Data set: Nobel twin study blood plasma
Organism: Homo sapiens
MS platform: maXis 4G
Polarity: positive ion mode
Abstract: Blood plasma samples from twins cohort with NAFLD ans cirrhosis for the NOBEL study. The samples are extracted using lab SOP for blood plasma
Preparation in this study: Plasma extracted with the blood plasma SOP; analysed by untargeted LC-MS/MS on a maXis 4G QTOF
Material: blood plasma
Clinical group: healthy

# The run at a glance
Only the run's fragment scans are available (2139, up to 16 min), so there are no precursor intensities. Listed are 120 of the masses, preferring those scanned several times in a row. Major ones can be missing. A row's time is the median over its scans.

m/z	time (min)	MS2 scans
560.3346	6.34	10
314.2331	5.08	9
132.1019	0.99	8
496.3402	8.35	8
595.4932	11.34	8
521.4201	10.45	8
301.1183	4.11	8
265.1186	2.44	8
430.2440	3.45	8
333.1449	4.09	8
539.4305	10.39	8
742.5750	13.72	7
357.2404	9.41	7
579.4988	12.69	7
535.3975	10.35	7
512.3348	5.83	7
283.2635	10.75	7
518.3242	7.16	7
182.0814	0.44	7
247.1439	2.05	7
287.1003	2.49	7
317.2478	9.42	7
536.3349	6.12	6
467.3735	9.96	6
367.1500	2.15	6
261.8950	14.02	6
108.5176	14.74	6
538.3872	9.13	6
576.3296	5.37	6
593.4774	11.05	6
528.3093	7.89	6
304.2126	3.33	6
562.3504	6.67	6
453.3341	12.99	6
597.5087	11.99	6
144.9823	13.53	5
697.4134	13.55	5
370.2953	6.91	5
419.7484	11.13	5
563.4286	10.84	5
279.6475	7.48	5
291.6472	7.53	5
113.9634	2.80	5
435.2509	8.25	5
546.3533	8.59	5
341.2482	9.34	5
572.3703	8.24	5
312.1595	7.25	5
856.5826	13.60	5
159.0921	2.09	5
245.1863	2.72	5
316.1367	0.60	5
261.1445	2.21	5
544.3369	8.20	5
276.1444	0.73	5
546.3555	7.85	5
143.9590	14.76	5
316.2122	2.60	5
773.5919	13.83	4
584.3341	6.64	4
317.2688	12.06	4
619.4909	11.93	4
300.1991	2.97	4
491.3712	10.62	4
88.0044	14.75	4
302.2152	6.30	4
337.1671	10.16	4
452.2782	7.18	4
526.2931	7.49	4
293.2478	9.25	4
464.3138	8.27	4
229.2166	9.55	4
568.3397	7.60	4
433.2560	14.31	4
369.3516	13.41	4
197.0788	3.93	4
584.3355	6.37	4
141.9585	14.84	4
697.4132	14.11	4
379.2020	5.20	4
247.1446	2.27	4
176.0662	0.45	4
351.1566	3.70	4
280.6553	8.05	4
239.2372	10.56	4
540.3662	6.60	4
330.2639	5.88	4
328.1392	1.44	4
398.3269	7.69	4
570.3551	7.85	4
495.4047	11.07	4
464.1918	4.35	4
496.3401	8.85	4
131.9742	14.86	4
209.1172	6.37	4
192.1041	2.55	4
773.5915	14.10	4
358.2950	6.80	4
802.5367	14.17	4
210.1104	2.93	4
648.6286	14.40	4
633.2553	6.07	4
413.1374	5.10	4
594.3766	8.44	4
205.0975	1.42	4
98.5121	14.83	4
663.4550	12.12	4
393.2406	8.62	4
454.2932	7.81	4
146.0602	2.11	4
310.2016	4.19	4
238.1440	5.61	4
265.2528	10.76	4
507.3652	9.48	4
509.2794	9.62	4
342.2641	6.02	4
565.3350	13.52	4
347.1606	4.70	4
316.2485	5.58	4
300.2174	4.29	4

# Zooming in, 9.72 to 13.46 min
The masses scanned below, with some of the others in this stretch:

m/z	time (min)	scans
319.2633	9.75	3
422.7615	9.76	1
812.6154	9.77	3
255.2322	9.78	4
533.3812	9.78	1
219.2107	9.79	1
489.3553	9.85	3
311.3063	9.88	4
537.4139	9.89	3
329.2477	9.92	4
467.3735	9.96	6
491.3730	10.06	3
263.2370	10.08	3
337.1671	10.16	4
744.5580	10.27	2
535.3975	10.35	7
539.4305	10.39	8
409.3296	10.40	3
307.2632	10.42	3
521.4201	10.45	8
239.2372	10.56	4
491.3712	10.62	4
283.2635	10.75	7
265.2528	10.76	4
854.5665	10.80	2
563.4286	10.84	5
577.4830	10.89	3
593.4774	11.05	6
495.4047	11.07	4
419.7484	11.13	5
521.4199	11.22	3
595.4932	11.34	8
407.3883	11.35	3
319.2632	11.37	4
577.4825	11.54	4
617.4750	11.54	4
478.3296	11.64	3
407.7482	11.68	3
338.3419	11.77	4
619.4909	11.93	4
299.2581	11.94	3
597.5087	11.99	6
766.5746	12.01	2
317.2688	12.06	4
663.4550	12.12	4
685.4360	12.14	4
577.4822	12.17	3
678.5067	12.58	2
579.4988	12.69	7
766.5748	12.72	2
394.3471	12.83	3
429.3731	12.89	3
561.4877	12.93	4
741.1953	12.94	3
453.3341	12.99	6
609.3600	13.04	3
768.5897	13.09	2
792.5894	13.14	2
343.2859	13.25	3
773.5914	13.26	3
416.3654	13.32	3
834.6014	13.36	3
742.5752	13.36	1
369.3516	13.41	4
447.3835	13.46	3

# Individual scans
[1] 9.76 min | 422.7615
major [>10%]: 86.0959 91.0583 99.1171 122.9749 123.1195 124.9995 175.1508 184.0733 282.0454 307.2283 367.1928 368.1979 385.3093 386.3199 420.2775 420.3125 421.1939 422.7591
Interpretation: Small ions: 99.1171 C7H15+, 86.0959 C5H12N+. No confident formula. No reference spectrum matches.

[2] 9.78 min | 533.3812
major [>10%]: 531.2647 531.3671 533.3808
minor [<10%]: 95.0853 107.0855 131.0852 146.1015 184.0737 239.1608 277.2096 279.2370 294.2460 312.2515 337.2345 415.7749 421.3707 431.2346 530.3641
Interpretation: Ion formula probably C30H54NaO6+.

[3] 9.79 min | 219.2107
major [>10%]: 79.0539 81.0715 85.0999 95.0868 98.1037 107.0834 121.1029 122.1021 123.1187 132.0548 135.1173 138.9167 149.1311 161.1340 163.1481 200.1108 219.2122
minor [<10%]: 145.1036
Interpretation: Ion formula C16H27+; adduct and structure open. This scan alone may not settle the call.

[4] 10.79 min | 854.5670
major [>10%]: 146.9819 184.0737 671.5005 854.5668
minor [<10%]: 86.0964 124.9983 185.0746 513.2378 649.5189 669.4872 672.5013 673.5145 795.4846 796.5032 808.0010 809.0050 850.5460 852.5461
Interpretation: Ion formula C48H82NNaO8P+; adduct and structure open. Confidence 0.97. Class: Glycerophospholipids.
Peaks: m/z 854.5668 C48H82NNaO8P+ precursor | m/z 146.9819 C2H5NaO4P+ | m/z 86.0964 C5H12N+

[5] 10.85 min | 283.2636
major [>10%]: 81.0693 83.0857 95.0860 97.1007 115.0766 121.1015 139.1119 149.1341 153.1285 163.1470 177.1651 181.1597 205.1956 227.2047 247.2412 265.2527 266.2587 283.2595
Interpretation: Ion formula C18H35O2+; adduct and structure open. Confidence 1.00.
Peaks: m/z 265.2527 C18H33O+ (loss of H2O) | m/z 247.2412 C18H31+ (loss of 2 H2O) | m/z 205.1956 C15H25+ | m/z 181.1597 C12H21O+ | m/z 139.1119 C9H15O+ | m/z 121.1015 C9H13+ | m/z 97.1007 C7H13+ | m/z 95.0860 C7H11+ | m/z 83.0857 C6H11+ | m/z 81.0693 C6H9+

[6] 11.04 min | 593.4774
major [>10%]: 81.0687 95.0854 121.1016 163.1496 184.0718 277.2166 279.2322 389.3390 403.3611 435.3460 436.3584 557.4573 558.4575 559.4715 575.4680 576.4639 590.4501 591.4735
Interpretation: Ion formula C36H65O6+; adduct and structure open. Confidence 0.98.
Peaks: m/z 575.4680 C36H63O5+ (loss of H2O) | m/z 557.4573 C36H61O4+ (loss of 2 H2O) | m/z 435.3460 C27H47O4+ | m/z 279.2322 C18H31O2+ | m/z 277.2166 C18H29O2+ | m/z 121.1016 C9H13+ | m/z 95.0854 C7H11+

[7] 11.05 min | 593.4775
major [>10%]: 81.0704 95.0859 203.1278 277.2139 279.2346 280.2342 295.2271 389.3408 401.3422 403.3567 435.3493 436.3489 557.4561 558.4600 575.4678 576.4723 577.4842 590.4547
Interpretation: Ion formula C36H65O6+; adduct and structure open. Confidence 0.95.
Peaks: m/z 575.4678 C36H63O5+ (loss of H2O) | m/z 557.4561 C36H61O4+ (loss of 2 H2O) | m/z 403.3567 C27H47O2+ | m/z 401.3422 C27H45O2+ | m/z 389.3408 C26H45O2+ | m/z 295.2271 C18H31O3+ | m/z 203.1278 C10H19O4+ | m/z 95.0859 C7H11+ | m/z 81.0704 C6H9+

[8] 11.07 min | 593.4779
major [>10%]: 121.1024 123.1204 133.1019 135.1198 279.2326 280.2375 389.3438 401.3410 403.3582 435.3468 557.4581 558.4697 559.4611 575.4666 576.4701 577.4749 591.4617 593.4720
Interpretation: Ion formula C36H65O6+; adduct and structure open. Confidence 0.95.
Peaks: m/z 593.4720 C36H65O6+ precursor | m/z 575.4666 C36H63O5+ (loss of H2O) | m/z 557.4581 C36H61O4+ (loss of 2 H2O) | m/z 435.3468 C27H47O4+ | m/z 403.3582 C27H47O2+ | m/z 401.3410 C27H45O2+ | m/z 279.2326 C18H31O2+ | m/z 133.1019 C10H13+

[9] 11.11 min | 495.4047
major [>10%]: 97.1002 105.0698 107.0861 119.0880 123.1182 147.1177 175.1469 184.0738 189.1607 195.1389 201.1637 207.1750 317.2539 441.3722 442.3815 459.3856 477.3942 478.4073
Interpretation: Ion formula C30H55O5+; adduct and structure open. Confidence 0.97.
Peaks: m/z 477.3942 C30H53O4+ (loss of H2O) | m/z 459.3856 C30H51O3+ (loss of 2 H2O) | m/z 442.3815 C30H50O2+• | m/z 441.3722 C30H49O2+ (loss of 3 H2O) | m/z 207.1750 C14H23O+ | m/z 201.1637 C15H21+ | m/z 195.1389 C12H19O2+ | m/z 147.1177 C11H15+ | m/z 107.0861 C8H11+ | m/z 105.0698 C8H9+

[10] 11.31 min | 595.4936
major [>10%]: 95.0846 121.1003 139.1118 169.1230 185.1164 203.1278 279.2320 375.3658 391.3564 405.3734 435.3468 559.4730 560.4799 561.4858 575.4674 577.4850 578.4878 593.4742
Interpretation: Ion formula probably C36H67O6+. Confidence 0.89.
Peaks: m/z 577.4850 C36H65O5+ (loss of H2O) | m/z 560.4799 C36H64O4+• | m/z 559.4730 C36H63O4+ (loss of 2 H2O) | m/z 435.3468 C27H47O4+ | m/z 405.3734 C27H49O2+ | m/z 391.3564 C26H47O2+ | m/z 279.2320 C18H31O2+ | m/z 203.1278 C10H19O4+ | m/z 185.1164 C10H17O3+ | m/z 169.1230 C10H17O2+ | m/z 139.1118 C9H15O+ | m/z 121.1003 C9H13+ | m/z 95.0846 C7H11+

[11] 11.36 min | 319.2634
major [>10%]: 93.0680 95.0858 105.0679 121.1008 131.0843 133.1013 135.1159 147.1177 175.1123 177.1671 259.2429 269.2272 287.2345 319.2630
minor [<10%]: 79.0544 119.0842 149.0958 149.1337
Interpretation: Ion formula C21H35O2+; adduct and structure open. Confidence 1.00.
Peaks: m/z 319.2630 C21H35O2+ precursor | m/z 269.2272 C20H29+ | m/z 259.2429 C19H31+ (loss of C2H4O2) | m/z 175.1123 C12H15O+ | m/z 149.0958 C10H13O+ | m/z 147.1177 C11H15+ | m/z 135.1159 C10H15+ | m/z 133.1013 C10H13+ | m/z 121.1008 C9H13+ | m/z 95.0858 C7H11+ | m/z 79.0544 C6H7+
Structure candidates for C21H34O2 [M+H]+, most likely first: CCC1(C)CCC2C(=CCC3C(C)(C(=O)OC)CCCC23C)C1, p=0.14 | COC(=O)C1(C)CCCC2(C)C3CCC(C(C)C)=CC3CCC12, p=0.09 | none of these, p=0.77

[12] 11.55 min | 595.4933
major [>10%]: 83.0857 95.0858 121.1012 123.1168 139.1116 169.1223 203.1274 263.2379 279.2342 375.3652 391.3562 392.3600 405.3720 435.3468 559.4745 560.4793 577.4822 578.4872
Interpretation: Ion formula C36H67O6+; adduct and structure open. Confidence 0.91.
Peaks: m/z 577.4822 C36H65O5+ (loss of H2O) | m/z 559.4745 C36H63O4+ (loss of 2 H2O) | m/z 435.3468 C27H47O4+ | m/z 405.3720 C27H49O2+ | m/z 391.3562 C26H47O2+ | m/z 263.2379 C18H31O+ | m/z 203.1274 C10H19O4+ | m/z 169.1223 C10H17O2+ | m/z 139.1116 C9H15O+ | m/z 123.1168 C9H15+ | m/z 121.1012 C9H13+ | m/z 95.0858 C7H11+ | m/z 83.0857 C6H11+

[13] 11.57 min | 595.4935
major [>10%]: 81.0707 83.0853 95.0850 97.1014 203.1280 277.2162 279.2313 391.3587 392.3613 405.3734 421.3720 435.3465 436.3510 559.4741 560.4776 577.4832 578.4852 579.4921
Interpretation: Ion formula probably C36H67O6+. Confidence 0.77.
Peaks: m/z 577.4832 C36H65O5+ (loss of H2O) | m/z 559.4741 C36H63O4+ (loss of 2 H2O) | m/z 435.3465 C27H47O4+ | m/z 405.3734 C27H49O2+ | m/z 391.3587 C26H47O2+ | m/z 279.2313 C18H31O2+ | m/z 277.2162 C18H29O2+ | m/z 203.1280 C10H19O4+ | m/z 97.1014 C7H13+ | m/z 95.0850 C7H11+ | m/z 83.0853 C6H11+ | m/z 81.0707 C6H9+

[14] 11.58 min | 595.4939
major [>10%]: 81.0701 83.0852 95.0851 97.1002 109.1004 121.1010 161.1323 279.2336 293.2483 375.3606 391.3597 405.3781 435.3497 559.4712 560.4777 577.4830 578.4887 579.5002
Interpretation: Ion formula C36H67O6+; adduct and structure open. Confidence 0.95.
Peaks: m/z 577.4830 C36H65O5+ (loss of H2O) | m/z 560.4777 C36H64O4+• | m/z 559.4712 C36H63O4+ (loss of 2 H2O) | m/z 293.2483 C19H33O2+ | m/z 161.1323 C12H17+ | m/z 121.1010 C9H13+ | m/z 109.1004 C8H13+ | m/z 95.0851 C7H11+ | m/z 83.0852 C6H11+ | m/z 81.0701 C6H9+

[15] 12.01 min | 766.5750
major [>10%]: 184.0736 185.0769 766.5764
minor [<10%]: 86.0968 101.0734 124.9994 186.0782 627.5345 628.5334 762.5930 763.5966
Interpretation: Lipid: PC O-36:5 (C44H80NO7P, [M+H]+).
Peaks: m/z 766.5764 C44H81NO7P+ precursor | m/z 184.0736 C5H15NO4P+ | m/z 124.9994 C2H6O4P+

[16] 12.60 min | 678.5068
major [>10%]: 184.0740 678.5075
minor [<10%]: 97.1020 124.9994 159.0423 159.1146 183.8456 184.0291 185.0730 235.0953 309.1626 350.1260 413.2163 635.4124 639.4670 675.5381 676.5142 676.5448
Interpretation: phosphatidylcholine; PC 28:0; C36H72NO8P; [M+H]+.
Peaks: m/z 678.5075 C36H73NO8P+ precursor | m/z 184.0740 C5H15NO4P+ | m/z 124.9994 C2H6O4P+

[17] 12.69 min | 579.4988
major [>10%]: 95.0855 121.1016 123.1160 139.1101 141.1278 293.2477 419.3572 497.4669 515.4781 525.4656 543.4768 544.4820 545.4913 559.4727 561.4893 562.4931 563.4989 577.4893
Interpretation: Ion formula C36H67O5+; adduct and structure open. Confidence 0.94.
Peaks: m/z 561.4893 C36H65O4+ (loss of H2O) | m/z 543.4768 C36H63O3+ (loss of 2 H2O) | m/z 525.4656 C36H61O2+ (loss of 3 H2O) | m/z 293.2477 C19H33O2+ | m/z 141.1278 C9H17O+ | m/z 123.1160 C9H15+ | m/z 121.1016 C9H13+ | m/z 95.0855 C7H11+

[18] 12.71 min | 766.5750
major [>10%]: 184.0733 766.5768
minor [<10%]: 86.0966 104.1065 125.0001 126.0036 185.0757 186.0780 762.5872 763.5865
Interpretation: Lipid: PC O-36:5 (C44H80NO7P, [M+H]+). Only the total of carbons and double bonds is known.
Peaks: m/z 766.5768 C44H81NO7P+ precursor | m/z 184.0733 C5H15NO4P+ | m/z 125.0001 C2H6O4P+

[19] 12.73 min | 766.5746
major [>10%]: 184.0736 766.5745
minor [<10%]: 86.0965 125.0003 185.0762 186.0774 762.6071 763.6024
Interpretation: Lipid: PC O-36:5 (C44H80NO7P, [M+H]+).
Peaks: m/z 766.5745 C44H81NO7P+ precursor | m/z 184.0736 C5H15NO4P+ | m/z 125.0003 C2H6O4P+

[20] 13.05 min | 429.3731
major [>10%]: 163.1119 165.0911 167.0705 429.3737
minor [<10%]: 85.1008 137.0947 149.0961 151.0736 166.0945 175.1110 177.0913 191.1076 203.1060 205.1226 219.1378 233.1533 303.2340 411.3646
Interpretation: Ion formula probably C29H49O2+. Confidence 0.58.
Peaks: m/z 429.3737 C29H49O2+ precursor | m/z 233.1533 C15H21O2+ | m/z 219.1378 C14H19O2+ | m/z 205.1226 C13H17O2+ | m/z 191.1076 C12H15O2+ | m/z 177.0913 C11H13O2+ | m/z 175.1110 C12H15O+ | m/z 165.0911 C10H13O2+ | m/z 163.1119 C11H15O+ | m/z 149.0961 C10H13O+ | m/z 85.1008 C6H13+

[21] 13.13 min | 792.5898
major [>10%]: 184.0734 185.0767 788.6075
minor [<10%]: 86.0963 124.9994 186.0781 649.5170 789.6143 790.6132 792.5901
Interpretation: [M+H]+ of PC O-38:6, C46H82NO7P (rule-based lipid annotation).
Peaks: m/z 792.5901 C46H83NO7P+ precursor | m/z 184.0734 C5H15NO4P+ | m/z 124.9994 C2H6O4P+

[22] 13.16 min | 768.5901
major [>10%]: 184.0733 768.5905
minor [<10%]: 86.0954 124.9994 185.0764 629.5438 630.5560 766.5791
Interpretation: ether phosphatidylcholine; PC O-36:4; C44H82NO7P; [M+H]+.
Peaks: m/z 768.5905 C44H83NO7P+ precursor | m/z 184.0733 C5H15NO4P+ | m/z 124.9994 C2H6O4P+

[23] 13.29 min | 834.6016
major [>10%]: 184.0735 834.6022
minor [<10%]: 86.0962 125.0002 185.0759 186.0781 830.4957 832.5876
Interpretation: Lipid: PC 40:6 (C48H84NO8P, [M+H]+). Sum composition; the individual chains are not resolved.
Peaks: m/z 834.6022 C48H85NO8P+ precursor | m/z 184.0735 C5H15NO4P+ | m/z 125.0002 C2H6O4P+

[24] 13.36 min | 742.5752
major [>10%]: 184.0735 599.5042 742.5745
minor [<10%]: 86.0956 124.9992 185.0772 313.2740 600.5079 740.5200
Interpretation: ether phosphatidylcholine; PC O-34:3; C42H80NO7P; [M+H]+.
Peaks: m/z 742.5745 C42H81NO7P+ precursor | m/z 599.5042 C39H67O4+ | m/z 184.0735 C5H15NO4P+ | m/z 124.9992 C2H6O4P+

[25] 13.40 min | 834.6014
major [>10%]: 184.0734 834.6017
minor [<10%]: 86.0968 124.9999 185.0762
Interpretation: [M+H]+ of PC 40:6, C48H84NO8P. Confidence 0.98.
Peaks: m/z 834.6017 C48H85NO8P+ precursor | m/z 184.0734 C5H15NO4P+ | m/z 124.9999 C2H6O4P+

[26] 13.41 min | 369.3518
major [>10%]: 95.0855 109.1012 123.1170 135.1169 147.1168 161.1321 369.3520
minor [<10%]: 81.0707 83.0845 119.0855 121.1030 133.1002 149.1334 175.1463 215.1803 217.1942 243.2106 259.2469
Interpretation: Ion formula C27H45+; adduct and structure open. Confidence 1.00. Class: Steroids and steroid derivatives.
Peaks: m/z 369.3520 C27H45+ precursor | m/z 243.2106 C18H27+ | m/z 217.1942 C16H25+ | m/z 215.1803 C16H23+ | m/z 161.1321 C12H17+ | m/z 149.1334 C11H17+ | m/z 147.1168 C11H15+ | m/z 135.1169 C10H15+ | m/z 123.1170 C9H15+ | m/z 119.0855 C9H11+ | m/z 109.1012 C8H13+ | m/z 95.0855 C7H11+ | m/z 81.0707 C6H9+

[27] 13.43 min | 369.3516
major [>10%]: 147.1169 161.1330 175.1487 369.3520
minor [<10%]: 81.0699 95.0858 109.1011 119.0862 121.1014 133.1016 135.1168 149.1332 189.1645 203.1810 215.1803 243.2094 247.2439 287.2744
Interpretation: Ion formula C27H45+; adduct and structure open. Confidence 1.00. Class: Steroids and steroid derivatives.
Peaks: m/z 369.3520 C27H45+ precursor | m/z 287.2744 C21H35+ (loss of C6H10) | m/z 215.1803 C16H23+ | m/z 189.1645 C14H21+ | m/z 175.1487 C13H19+ | m/z 161.1330 C12H17+ | m/z 149.1332 C11H17+ | m/z 147.1169 C11H15+ | m/z 135.1168 C10H15+ | m/z 133.1016 C10H13+ | m/z 121.1014 C9H13+ | m/z 119.0862 C9H11+ | m/z 109.1011 C8H13+ | m/z 95.0858 C7H11+ | m/z 81.0699 C6H9+

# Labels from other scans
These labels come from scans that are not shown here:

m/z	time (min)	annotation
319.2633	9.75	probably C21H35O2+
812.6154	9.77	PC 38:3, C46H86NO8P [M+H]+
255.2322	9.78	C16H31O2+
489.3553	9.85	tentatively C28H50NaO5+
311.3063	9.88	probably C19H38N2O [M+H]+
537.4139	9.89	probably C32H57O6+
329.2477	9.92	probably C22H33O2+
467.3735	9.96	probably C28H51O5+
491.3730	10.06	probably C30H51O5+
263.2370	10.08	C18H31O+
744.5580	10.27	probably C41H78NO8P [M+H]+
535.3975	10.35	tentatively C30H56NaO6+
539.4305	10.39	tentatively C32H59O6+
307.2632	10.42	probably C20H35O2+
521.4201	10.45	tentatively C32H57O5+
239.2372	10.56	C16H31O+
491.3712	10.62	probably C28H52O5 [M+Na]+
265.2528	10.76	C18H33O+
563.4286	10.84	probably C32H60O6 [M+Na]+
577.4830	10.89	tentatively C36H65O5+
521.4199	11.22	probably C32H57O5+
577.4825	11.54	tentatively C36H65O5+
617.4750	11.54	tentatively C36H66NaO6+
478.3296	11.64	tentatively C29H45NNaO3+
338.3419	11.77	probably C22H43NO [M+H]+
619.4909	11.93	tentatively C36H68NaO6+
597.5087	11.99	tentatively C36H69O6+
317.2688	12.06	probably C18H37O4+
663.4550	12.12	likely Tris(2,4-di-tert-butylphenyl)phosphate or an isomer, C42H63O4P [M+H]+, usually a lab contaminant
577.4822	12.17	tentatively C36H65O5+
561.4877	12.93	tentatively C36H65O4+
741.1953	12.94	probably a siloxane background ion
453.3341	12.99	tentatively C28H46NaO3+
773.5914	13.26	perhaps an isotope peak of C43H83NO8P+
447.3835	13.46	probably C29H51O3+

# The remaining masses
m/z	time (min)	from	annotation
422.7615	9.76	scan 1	unknown
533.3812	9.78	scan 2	tentatively C30H54NaO6+
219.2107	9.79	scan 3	probably C16H27+
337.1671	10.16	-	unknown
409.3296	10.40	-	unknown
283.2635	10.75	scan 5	C18H35O2+
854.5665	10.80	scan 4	C48H82NNaO8P+
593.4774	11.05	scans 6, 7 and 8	C36H65O6+
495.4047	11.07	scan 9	C30H55O5+
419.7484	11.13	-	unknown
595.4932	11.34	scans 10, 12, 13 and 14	tentatively C36H67O6+
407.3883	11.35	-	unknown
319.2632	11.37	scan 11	C21H35O2+
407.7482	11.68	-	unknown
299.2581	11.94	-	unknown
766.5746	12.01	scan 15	PC O-36:5, C44H80NO7P [M+H]+
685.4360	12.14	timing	probably [M+Na]+ of the molecule that gives 663.4550 (likely Tris(2,4-di-tert-butylphenyl)phosphate or an isomer), usually a lab contaminant
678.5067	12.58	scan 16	PC 28:0, C36H72NO8P [M+H]+
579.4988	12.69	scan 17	C36H67O5+
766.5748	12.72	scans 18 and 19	PC O-36:5, C44H80NO7P [M+H]+
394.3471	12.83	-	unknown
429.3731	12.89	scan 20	tentatively C29H49O2+
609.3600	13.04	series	probably an ethoxylated polymer, in a series with steps of C2H4O
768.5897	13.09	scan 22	PC O-36:4, C44H82NO7P [M+H]+
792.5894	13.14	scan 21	PC O-38:6, C46H82NO7P [M+H]+
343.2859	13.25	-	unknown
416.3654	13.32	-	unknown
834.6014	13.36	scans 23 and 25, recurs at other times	PC 40:6, C48H84NO8P [M+H]+ (perhaps background, or a peak's tail)
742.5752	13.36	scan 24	PC O-34:3, C42H80NO7P [M+H]+
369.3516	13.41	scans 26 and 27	C27H45+

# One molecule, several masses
- At 12.12 min, 2 masses probably come from one molecule, likely Tris(2,4-di-tert-butylphenyl)phosphate or an isomer (C42H63O4P), usually a lab contaminant: 663.4550 [M+H]+ and 685.4360 [M+Na]+.